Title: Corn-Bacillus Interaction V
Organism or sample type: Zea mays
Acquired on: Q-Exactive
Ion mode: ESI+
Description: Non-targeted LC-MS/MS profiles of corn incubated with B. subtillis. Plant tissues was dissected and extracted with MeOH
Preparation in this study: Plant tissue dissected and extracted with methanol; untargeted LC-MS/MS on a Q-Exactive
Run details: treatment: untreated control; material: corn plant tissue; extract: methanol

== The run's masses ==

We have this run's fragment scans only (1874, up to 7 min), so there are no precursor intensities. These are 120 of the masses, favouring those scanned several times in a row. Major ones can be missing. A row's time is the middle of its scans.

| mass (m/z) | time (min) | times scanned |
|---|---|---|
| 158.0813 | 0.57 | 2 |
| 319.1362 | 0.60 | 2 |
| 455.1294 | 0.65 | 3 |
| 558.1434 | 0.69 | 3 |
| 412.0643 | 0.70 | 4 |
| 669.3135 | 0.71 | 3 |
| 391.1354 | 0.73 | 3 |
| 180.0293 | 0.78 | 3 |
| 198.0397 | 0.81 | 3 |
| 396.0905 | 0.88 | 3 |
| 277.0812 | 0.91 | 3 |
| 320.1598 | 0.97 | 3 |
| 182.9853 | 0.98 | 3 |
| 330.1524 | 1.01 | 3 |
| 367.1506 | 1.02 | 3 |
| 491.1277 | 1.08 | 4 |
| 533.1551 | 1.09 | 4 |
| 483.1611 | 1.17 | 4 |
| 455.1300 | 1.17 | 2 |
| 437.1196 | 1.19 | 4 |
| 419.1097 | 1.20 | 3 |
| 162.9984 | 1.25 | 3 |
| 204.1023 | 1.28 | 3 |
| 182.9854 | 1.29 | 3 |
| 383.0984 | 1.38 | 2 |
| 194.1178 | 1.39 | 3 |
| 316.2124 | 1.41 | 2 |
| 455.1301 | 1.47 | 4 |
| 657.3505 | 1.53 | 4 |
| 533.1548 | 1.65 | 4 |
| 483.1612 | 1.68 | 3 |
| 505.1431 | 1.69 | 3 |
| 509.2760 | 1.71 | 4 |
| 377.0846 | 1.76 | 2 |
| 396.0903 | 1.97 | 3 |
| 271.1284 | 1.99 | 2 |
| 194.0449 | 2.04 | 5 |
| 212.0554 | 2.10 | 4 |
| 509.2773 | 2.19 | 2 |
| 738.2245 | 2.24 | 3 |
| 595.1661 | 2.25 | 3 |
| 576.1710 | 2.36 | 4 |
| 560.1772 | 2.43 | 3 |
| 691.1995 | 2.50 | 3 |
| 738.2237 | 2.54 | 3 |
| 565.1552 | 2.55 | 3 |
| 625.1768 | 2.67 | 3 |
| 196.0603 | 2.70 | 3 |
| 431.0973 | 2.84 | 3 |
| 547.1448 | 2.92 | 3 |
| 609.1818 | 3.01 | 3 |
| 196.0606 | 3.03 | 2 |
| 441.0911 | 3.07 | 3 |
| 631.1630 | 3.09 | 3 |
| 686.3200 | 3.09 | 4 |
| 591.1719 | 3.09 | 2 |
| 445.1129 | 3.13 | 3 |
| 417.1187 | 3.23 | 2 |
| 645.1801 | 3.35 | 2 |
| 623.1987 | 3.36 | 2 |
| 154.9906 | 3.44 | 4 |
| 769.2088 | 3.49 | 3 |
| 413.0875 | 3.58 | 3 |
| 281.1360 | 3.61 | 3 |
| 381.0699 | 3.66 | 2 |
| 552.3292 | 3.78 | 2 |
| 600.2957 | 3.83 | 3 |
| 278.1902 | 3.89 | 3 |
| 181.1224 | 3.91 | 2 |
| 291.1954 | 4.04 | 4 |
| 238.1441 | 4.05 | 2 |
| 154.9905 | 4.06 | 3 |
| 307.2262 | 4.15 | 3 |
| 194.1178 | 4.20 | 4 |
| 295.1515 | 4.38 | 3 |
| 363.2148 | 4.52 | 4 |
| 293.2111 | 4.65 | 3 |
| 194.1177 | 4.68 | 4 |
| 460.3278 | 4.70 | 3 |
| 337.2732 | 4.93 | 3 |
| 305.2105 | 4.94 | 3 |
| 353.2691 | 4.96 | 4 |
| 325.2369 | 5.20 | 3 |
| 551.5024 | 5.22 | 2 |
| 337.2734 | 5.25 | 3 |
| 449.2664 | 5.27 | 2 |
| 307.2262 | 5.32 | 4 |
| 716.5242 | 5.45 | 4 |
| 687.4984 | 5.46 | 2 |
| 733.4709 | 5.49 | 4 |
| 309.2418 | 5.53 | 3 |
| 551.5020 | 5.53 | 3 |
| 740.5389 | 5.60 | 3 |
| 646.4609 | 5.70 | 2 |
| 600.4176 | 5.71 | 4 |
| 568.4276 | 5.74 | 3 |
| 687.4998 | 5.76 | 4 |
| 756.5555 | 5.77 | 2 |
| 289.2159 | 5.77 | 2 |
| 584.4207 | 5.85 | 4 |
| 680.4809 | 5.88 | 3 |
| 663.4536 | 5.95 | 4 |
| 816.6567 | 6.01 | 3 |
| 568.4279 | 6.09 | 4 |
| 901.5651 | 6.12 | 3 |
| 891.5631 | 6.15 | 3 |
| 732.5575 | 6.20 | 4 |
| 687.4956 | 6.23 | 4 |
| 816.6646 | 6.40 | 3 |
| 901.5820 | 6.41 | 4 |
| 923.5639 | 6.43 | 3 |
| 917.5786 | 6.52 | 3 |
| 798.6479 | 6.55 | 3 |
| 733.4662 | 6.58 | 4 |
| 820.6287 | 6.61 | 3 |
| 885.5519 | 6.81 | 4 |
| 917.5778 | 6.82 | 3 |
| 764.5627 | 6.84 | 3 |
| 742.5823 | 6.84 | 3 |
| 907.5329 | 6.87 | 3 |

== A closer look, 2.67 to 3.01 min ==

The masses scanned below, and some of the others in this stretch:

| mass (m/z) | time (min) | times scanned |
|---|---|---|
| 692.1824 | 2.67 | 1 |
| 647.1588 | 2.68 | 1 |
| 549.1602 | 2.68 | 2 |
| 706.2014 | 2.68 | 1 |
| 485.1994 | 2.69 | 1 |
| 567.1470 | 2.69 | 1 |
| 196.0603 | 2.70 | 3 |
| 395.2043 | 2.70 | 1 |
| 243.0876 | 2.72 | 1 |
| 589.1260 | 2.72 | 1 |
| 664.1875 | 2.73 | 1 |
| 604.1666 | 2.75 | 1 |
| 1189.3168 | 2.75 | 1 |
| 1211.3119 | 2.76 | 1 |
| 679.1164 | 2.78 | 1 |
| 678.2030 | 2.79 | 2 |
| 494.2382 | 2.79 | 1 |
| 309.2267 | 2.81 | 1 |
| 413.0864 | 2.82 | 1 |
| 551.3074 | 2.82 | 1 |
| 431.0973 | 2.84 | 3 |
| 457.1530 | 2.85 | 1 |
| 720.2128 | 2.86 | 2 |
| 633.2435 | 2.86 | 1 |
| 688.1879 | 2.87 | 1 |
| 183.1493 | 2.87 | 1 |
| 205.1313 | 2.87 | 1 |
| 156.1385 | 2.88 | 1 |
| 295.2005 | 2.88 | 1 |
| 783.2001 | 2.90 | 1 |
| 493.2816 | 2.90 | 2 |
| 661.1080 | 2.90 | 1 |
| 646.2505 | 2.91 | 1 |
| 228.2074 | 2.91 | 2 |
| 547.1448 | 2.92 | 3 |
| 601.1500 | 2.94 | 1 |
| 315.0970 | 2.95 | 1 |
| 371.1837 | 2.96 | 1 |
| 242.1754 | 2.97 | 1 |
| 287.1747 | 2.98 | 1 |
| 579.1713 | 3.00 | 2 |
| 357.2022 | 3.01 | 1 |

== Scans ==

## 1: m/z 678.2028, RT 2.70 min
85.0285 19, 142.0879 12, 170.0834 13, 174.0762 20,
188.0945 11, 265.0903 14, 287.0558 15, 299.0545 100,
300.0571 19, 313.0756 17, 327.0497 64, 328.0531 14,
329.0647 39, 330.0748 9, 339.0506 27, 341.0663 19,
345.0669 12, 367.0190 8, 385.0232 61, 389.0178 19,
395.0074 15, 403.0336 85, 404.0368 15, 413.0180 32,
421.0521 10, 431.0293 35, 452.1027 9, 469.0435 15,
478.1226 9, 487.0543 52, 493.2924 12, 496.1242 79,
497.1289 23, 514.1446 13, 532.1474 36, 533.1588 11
Likely formula C31H35NO16 ([M+H]+, ion C31H36NO16+). Confidence 0.81.
Peak formulas, by exact mass: 532.1474 = C25H26NO12+; 514.1446 = C26H26O11+•; 496.1242 = C25H22NO10+; 452.1027 = C16H22NO14+; 413.0180 = C12H13O16+; 403.0336 = C11H15O16+; 395.0074 = C12H11O15+; 389.0178 = C10H13O16+; 385.0232 = C11H13O15+; 345.0669 = C10H17O13+; 341.0663 = C18H13O7+; 339.0506 = C18H11O7+; 330.0748 = C20H12NO4+; 329.0647 = C17H13O7+; 327.0497 = C17H11O7+; 313.0756 = C10H17O11+; 299.0545 = C16H11O6+; 287.0558 = C15H11O6+; 265.0903 = C10H17O8+; 174.0762 = C7H12NO4+; 85.0285 = C4H5O2+

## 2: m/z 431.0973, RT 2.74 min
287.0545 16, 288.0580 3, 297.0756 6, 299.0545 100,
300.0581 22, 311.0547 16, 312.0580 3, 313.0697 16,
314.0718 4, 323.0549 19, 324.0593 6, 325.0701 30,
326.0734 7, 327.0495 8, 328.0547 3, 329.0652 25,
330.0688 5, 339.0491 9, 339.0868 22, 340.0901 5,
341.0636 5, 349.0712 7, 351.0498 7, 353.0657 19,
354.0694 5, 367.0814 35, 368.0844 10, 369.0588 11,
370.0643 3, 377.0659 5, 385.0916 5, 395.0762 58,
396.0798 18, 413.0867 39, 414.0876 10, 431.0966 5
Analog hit: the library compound | O=C1c2c(O)cc(O)cc2OC(c2ccc(O)c(OC3OC(CO)C(O)C(O)C3O)c2)C1O | [M+H-H2O]+ | delta -18.0106 | -H2O. Ion formula C21H19O10+. The link is tentative.
Peak formulas, by exact mass: 431.0966 = precursor; 413.0867 = C21H17O9+ loss of H2O; 395.0762 = C21H15O8+ loss of 2 H2O; 377.0659 = C21H13O7+ loss of 3 H2O; 367.0814 = C20H15O7+ loss of CH2O2 + H2O; 353.0657 = C19H13O7+ loss of C2H6O3; 349.0712 = C20H13O6+; 339.0868 = C19H15O6+ loss of C2H4O4; 329.0652 = C17H13O7+; 327.0495 = C17H11O7+; 325.0701 = C18H13O6+; 313.0697 = C17H13O6+; 311.0547 = C17H11O6+; 299.0545 = C16H11O6+; 297.0756 = C17H13O5+; 287.0545 = C15H11O6+

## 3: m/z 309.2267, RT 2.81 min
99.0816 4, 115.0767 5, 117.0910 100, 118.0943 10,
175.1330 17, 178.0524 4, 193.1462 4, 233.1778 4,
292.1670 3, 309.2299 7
Likely formula C15H32O6 ([M+H]+, ion C15H33O6+). Confidence 0.88. Class: Organooxygen compounds. A better scan would help confirm this.
Peak formulas, by exact mass: 309.2299 = precursor; 175.1330 = C9H19O3+; 117.0910 = C6H13O2+
Chance of each structure for C15H32O6 [M+H]+: PPG (5), CC(O)COC(C)COC(C)COC(C)COC(C)CO, p=20%; OCCCOCCCOCCCOCCCOCCCO, p=7%; CC(O)COCC(C)OC(C)COCC(C)OC(C)CO, p=3%; none of these, p=70%

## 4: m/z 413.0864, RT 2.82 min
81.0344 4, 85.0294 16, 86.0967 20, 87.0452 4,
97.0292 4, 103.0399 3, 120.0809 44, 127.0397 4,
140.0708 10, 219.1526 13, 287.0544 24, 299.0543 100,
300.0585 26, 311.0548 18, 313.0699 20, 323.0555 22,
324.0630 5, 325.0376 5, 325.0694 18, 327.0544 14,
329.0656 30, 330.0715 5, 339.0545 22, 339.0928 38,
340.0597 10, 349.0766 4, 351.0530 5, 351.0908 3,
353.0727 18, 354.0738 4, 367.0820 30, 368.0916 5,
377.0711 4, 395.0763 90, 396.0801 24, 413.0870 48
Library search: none. No confident formula. Mass differences fit H2O to 395.0763, CH2O2 to 367.0820. Fragments with one fitting formula: 120.0809 C8H10N+, 86.0967 C5H12N+, 85.0294 C4H5O2+. Possible markers: 120.0809 (phenylalanine immonium), 86.0967 (leucine or isoleucine immonium).

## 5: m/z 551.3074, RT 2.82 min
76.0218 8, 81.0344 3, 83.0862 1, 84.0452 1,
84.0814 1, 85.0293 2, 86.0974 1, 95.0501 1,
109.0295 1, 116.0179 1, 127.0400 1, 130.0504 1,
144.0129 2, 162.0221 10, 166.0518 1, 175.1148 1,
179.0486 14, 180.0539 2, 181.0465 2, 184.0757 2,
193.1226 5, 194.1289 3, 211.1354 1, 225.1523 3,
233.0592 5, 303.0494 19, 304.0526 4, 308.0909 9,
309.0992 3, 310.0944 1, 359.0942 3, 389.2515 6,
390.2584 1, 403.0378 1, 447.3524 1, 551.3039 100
Tentative composition C24H48NaO12+. Another ion of the same compound would help confirm this.

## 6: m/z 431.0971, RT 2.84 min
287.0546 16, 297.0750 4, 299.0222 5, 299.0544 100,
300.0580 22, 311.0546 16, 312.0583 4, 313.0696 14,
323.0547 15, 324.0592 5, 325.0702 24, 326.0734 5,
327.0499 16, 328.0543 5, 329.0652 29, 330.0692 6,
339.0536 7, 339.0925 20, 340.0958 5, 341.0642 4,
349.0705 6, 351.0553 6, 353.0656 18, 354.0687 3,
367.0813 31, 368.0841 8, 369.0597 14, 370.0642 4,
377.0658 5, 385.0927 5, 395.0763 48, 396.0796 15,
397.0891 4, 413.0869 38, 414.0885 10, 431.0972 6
Composition C21H19O10+; not identified further. Confidence 0.99. Class: Flavonoids.
Peak formulas, by exact mass: 431.0972 = precursor; 413.0869 = C21H17O9+ loss of H2O; 395.0763 = C21H15O8+ loss of 2 H2O; 385.0927 = C20H17O8+ loss of CH2O2; 377.0658 = C21H13O7+ loss of 3 H2O; 369.0597 = C19H13O8+ loss of C2H6O2; 367.0813 = C20H15O7+ loss of CH2O2 + H2O; 353.0656 = C19H13O7+ loss of C2H6O3; 349.0705 = C20H13O6+; 341.0642 = C18H13O7+ loss of C3H6O3; 329.0652 = C17H13O7+; 327.0499 = C17H11O7+; 325.0702 = C18H13O6+; 323.0547 = C18H11O6+; 313.0696 = C17H13O6+; 311.0546 = C17H11O6+; 299.0544 = C16H11O6+; 297.0750 = C17H13O5+; 287.0546 = C15H11O6+

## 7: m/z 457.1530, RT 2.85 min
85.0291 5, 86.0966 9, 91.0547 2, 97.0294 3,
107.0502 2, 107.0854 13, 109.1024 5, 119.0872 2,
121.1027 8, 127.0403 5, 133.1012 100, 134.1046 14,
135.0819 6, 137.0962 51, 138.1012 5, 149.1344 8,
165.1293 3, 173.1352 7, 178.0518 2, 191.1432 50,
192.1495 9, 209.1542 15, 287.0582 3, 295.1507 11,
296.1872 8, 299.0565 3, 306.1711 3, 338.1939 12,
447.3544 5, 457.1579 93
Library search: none. No confident formula. Fragments with one fitting formula: 133.1012 C10H13+, 107.0854 C8H11+, 86.0966 C5H12N+, 85.0291 C4H5O2+.

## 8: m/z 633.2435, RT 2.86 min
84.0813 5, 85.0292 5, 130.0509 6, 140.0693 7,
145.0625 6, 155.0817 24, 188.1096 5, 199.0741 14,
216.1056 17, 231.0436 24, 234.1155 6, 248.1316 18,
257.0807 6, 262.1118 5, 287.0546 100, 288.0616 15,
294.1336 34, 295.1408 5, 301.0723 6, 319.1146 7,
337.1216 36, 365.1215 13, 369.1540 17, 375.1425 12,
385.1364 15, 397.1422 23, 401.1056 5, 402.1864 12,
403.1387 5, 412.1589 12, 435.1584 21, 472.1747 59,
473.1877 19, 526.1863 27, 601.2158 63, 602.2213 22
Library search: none. No confident formula. Mass differences fit CH4O to 601.2158. Fragments with one fitting formula: 130.0509 C5H8NO3+, 85.0292 C4H5O2+, 84.0813 C5H10N+.

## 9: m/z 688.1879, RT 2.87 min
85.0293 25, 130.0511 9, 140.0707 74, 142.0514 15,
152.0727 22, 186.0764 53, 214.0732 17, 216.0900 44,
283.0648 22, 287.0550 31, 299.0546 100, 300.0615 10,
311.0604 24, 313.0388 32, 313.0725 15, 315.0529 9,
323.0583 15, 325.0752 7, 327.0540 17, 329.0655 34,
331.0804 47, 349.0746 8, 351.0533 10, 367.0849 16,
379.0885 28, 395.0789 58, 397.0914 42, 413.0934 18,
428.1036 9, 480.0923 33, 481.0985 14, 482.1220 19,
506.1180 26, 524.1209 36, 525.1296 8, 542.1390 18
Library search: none. No confident formula. Fragments with one fitting formula: 85.0293 C4H5O2+.

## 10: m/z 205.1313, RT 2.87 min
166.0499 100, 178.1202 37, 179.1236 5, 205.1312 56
Tentative composition C10H18N2NaO+. Much of the strong signal is not assigned to this ion.

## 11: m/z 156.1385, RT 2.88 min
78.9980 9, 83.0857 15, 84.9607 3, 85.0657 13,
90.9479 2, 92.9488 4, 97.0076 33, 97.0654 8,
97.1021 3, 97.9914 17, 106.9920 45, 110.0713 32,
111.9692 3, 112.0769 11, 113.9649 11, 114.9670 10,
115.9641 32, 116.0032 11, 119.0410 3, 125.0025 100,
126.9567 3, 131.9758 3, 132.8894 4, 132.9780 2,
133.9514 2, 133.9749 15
Tentative composition C9H18NO+. May be an in-source fragment. Much of the strong signal is not assigned to this ion.

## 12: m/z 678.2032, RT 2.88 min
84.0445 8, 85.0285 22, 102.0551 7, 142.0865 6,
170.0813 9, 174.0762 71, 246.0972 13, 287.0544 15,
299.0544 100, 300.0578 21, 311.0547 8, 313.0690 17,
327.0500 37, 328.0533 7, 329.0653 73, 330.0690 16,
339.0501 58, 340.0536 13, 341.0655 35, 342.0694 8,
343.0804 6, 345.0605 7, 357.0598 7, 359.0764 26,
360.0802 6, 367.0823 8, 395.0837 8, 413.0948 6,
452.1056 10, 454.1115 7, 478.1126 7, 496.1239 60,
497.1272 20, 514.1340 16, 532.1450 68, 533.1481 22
Likely formula C31H35NO16 ([M+H]+, ion C31H36NO16+). Confidence 0.92.
Peak formulas, by exact mass: 532.1450 = C25H26NO12+; 514.1340 = C25H24NO11+; 496.1239 = C25H22NO10+; 454.1115 = C23H20NO9+; 452.1056 = C16H22NO14+; 413.0948 = C14H21O14+; 395.0837 = C14H19O13+; 367.0823 = C20H15O7+; 359.0764 = C18H15O8+; 357.0598 = C18H13O8+; 345.0605 = C17H13O8+; 343.0804 = C18H15O7+; 341.0655 = C18H13O7+; 339.0501 = C18H11O7+; 329.0653 = C17H13O7+; 327.0500 = C17H11O7+; 313.0690 = C17H13O6+; 311.0547 = C17H11O6+; 299.0544 = C16H11O6+; 287.0544 = C15H11O6+; 246.0972 = C10H16NO6+; 174.0762 = C7H12NO4+; 170.0813 = C8H12NO3+; 142.0865 = C7H12NO2+; 102.0551 = C4H8NO2+; 85.0285 = C4H5O2+; 84.0445 = C4H6NO+

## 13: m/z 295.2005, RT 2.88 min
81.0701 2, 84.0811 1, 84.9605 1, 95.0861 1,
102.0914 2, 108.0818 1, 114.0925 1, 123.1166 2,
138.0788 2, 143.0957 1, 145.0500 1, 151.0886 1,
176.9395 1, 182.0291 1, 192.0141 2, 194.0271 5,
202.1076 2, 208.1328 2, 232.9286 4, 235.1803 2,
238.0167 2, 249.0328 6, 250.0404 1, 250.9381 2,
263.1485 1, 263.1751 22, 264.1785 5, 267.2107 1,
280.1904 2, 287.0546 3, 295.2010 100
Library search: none. No confident formula. Mass differences fit CH4O to 263.1751. Fragments with one fitting formula: 123.1166 C9H15+, 81.0701 C6H9+.

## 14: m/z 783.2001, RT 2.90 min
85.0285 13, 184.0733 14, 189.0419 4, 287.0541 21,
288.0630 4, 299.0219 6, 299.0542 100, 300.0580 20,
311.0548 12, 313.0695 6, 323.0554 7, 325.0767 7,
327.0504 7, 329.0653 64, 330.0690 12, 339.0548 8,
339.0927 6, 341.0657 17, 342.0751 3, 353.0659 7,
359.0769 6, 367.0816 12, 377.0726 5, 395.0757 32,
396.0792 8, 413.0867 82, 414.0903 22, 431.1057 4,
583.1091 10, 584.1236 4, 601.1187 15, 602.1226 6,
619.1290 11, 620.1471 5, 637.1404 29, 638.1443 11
Likely formula C34H38O21 ([M+H]+, ion C34H39O21+). Confidence 0.87.
Peak formulas, by exact mass: 637.1404 = C28H29O17+; 619.1290 = C28H27O16+; 601.1187 = C28H25O15+; 413.0867 = C21H17O9+; 395.0757 = C21H15O8+; 377.0726 = C14H17O12+; 367.0816 = C20H15O7+; 359.0769 = C18H15O8+; 353.0659 = C19H13O7+; 341.0657 = C18H13O7+; 339.0927 = C12H19O11+; 339.0548 = C11H15O12+; 329.0653 = C17H13O7+; 327.0504 = C17H11O7+; 325.0767 = C11H17O11+; 323.0554 = C18H11O6+; 313.0695 = C17H13O6+; 311.0548 = C17H11O6+; 299.0542 = C16H11O6+; 287.0541 = C15H11O6+; 85.0285 = C4H5O2+

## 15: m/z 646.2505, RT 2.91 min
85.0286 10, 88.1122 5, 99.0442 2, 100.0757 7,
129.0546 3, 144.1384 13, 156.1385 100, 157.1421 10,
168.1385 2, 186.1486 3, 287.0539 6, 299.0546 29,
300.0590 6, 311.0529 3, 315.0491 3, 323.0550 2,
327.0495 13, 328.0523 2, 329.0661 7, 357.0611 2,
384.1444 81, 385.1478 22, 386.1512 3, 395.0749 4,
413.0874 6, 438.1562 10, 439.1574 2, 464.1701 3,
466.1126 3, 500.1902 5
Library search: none. Ranked ion formulas (unconfirmed): C32H40NO13+, score 0.12. Fragments with one fitting formula: 88.1122 C5H14N+, 85.0286 C4H5O2+.

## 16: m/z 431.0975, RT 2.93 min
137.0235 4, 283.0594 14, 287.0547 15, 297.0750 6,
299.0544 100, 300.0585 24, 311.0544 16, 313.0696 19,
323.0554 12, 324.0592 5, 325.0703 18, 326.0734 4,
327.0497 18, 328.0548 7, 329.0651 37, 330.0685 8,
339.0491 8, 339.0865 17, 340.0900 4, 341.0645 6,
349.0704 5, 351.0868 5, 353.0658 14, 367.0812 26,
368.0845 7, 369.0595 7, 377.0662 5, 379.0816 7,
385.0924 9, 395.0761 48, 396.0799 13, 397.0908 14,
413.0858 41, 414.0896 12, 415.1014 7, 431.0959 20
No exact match. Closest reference: a known compound, O=C1c2c(O)cc(O)cc2OC(c2ccc(O)c(OC3OC(CO)C(O)C(O)C3O)c2)C1O ([M+H-H2O]+ 449.1078), shifted by -18.0106 (-H2O). That gives C21H19O10+. Treat the relationship as a lead only.
Peak formulas, by exact mass: 431.0959 = precursor; 413.0858 = C21H17O9+ loss of H2O; 395.0761 = C21H15O8+ loss of 2 H2O; 377.0662 = C21H13O7+ loss of 3 H2O; 367.0812 = C20H15O7+ loss of CH2O2 + H2O; 353.0658 = C19H13O7+ loss of C2H6O3; 349.0704 = C20H13O6+; 339.0865 = C19H15O6+ loss of C2H4O4; 329.0651 = C17H13O7+; 327.0497 = C17H11O7+; 325.0703 = C18H13O6+; 313.0696 = C17H13O6+; 311.0544 = C17H11O6+; 299.0544 = C16H11O6+; 297.0750 = C17H13O5+; 287.0547 = C15H11O6+; 283.0594 = C16H11O5+; 137.0235 = C7H5O3+

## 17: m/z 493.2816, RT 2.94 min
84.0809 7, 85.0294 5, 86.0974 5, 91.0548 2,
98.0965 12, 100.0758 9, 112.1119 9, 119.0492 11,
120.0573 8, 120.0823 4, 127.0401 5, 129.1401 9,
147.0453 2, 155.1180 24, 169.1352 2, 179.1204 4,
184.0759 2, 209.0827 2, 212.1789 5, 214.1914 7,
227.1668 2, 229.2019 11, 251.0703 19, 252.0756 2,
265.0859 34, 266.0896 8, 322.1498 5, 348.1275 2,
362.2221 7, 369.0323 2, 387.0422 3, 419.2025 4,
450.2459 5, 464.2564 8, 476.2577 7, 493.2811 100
[M+H]+ of C28H36N4O4; a weak lead is O=C1C2c3cc(ccc3OC2c2ccc(O)cc2)C2CC(O)=NCCCN1CCCCNCCCN2 or something close to it. Confidence 0.51.
Peak formulas, by exact mass: 493.2811 = precursor; 476.2577 = C28H34N3O4+ loss of NH3; 464.2564 = C27H34N3O4+ loss of CH3N; 362.2221 = C23H28N3O+; 265.0859 = C17H13O3+; 251.0703 = C16H11O3+; 229.2019 = C11H25N4O+; 214.1914 = C11H24N3O+; 209.0827 = C12H9N4+; 184.0759 = C12H10NO+; 155.1180 = C8H15N2O+; 120.0573 = C8H8O+•; 119.0492 = C8H7O+; 112.1119 = C7H14N+; 100.0758 = C5H10NO+; 98.0965 = C6H12N+; 91.0548 = C7H7+; 86.0974 = C5H12N+; 85.0294 = C4H5O2+; 84.0809 = C5H10N+
Chance of each structure for C28H36N4O4 [M+H]+: O=C1C2c3cc(ccc3OC2c2ccc(O)cc2)C2CC(O)=NCCCN1CCCCNCCCN2, p=35%; O=C1CC2NCCCNCCCCN(CCCN1)C(=O)C=Cc1ccc(O)c(c1)Oc1ccc2cc1, p=12%; O=C1CC2NCCCNCCCCN(CCCN1)C(=O)C1c3c(cccc32)OC1c1ccc(O)cc1, p=11%; O=C1CC2NCCCCNCCCN(CCCN1)C(=O)C1c3cc2ccc3OC1c1ccc(O)cc1, p=6%; none of these, p=36%

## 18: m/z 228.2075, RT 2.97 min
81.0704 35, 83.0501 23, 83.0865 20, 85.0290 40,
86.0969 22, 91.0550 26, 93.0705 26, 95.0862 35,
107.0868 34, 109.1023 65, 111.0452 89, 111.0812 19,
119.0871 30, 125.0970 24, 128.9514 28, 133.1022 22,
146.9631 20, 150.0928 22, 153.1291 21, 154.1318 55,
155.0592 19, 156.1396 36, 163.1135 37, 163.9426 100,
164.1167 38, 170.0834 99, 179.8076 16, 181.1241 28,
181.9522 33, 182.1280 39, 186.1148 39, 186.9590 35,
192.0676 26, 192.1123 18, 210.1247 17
Tentative composition C12H26N3O+. A better scan would help confirm this.

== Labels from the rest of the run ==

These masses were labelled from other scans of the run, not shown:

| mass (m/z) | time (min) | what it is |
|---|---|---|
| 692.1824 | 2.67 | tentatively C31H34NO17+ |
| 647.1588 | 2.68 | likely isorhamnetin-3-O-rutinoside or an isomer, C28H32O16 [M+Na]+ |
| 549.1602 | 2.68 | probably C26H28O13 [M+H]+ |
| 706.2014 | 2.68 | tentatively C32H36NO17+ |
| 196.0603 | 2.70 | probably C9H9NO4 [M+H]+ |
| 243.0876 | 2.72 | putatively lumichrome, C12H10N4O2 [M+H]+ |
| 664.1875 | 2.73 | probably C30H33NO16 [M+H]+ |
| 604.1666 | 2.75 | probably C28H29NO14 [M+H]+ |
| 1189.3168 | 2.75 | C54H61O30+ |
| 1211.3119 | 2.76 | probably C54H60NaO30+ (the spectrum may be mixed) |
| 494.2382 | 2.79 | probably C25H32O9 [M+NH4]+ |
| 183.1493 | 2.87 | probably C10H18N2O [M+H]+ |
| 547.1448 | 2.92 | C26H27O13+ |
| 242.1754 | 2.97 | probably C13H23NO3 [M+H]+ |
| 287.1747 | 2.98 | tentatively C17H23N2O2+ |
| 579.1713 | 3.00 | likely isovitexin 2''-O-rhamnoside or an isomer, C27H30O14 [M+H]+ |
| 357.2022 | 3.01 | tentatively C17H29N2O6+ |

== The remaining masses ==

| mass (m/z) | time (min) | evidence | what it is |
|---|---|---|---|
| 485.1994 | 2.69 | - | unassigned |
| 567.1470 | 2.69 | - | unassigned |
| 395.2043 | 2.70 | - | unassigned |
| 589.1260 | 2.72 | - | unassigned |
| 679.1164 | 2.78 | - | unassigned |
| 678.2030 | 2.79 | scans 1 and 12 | probably C31H35NO16 [M+H]+ |
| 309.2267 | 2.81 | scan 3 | probably C15H32O6 [M+H]+ |
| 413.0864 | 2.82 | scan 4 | unassigned |
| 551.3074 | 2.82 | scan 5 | tentatively C24H48NaO12+ |
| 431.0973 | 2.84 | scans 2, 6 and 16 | C21H19O10+ |
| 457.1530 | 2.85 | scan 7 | unassigned |
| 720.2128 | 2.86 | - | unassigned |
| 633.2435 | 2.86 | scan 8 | unassigned |
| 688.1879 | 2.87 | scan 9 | unassigned |
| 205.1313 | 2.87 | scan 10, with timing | probably [M+Na]+ of the molecule that gives 183.1493 (C10H18N2O) |
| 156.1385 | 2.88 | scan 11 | tentatively C9H18NO+ (the spectrum may be mixed) |
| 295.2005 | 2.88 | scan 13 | unassigned |
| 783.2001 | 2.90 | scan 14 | probably C34H38O21 [M+H]+ |
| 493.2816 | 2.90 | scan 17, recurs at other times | tentatively O=C1C2c3cc(ccc3OC2c2ccc(O)cc2)C2CC(O)=NCCCN1CCCCNCCCN2 or an isomer, C28H36N4O4 [M+H]+ (perhaps background, or a peak's tail) |
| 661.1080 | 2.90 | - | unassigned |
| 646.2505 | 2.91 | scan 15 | unassigned |
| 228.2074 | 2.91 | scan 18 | tentatively C12H26N3O+ |
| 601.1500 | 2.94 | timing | probably [M+Na]+ of the molecule that gives 579.1713 (likely isovitexin 2''-O-rhamnoside or an isomer) |
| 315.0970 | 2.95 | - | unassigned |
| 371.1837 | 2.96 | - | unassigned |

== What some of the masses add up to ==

- At 2.87 min, 2 masses probably come from one molecule, C10H18N2O: 183.1493 [M+H]+ and 205.1313 [M+Na]+.
- At 3.00 min, 2 masses probably come from one molecule, likely isovitexin 2''-O-rhamnoside or an isomer (C27H30O14): 579.1713 [M+H]+ and 601.1500 [M+Na]+.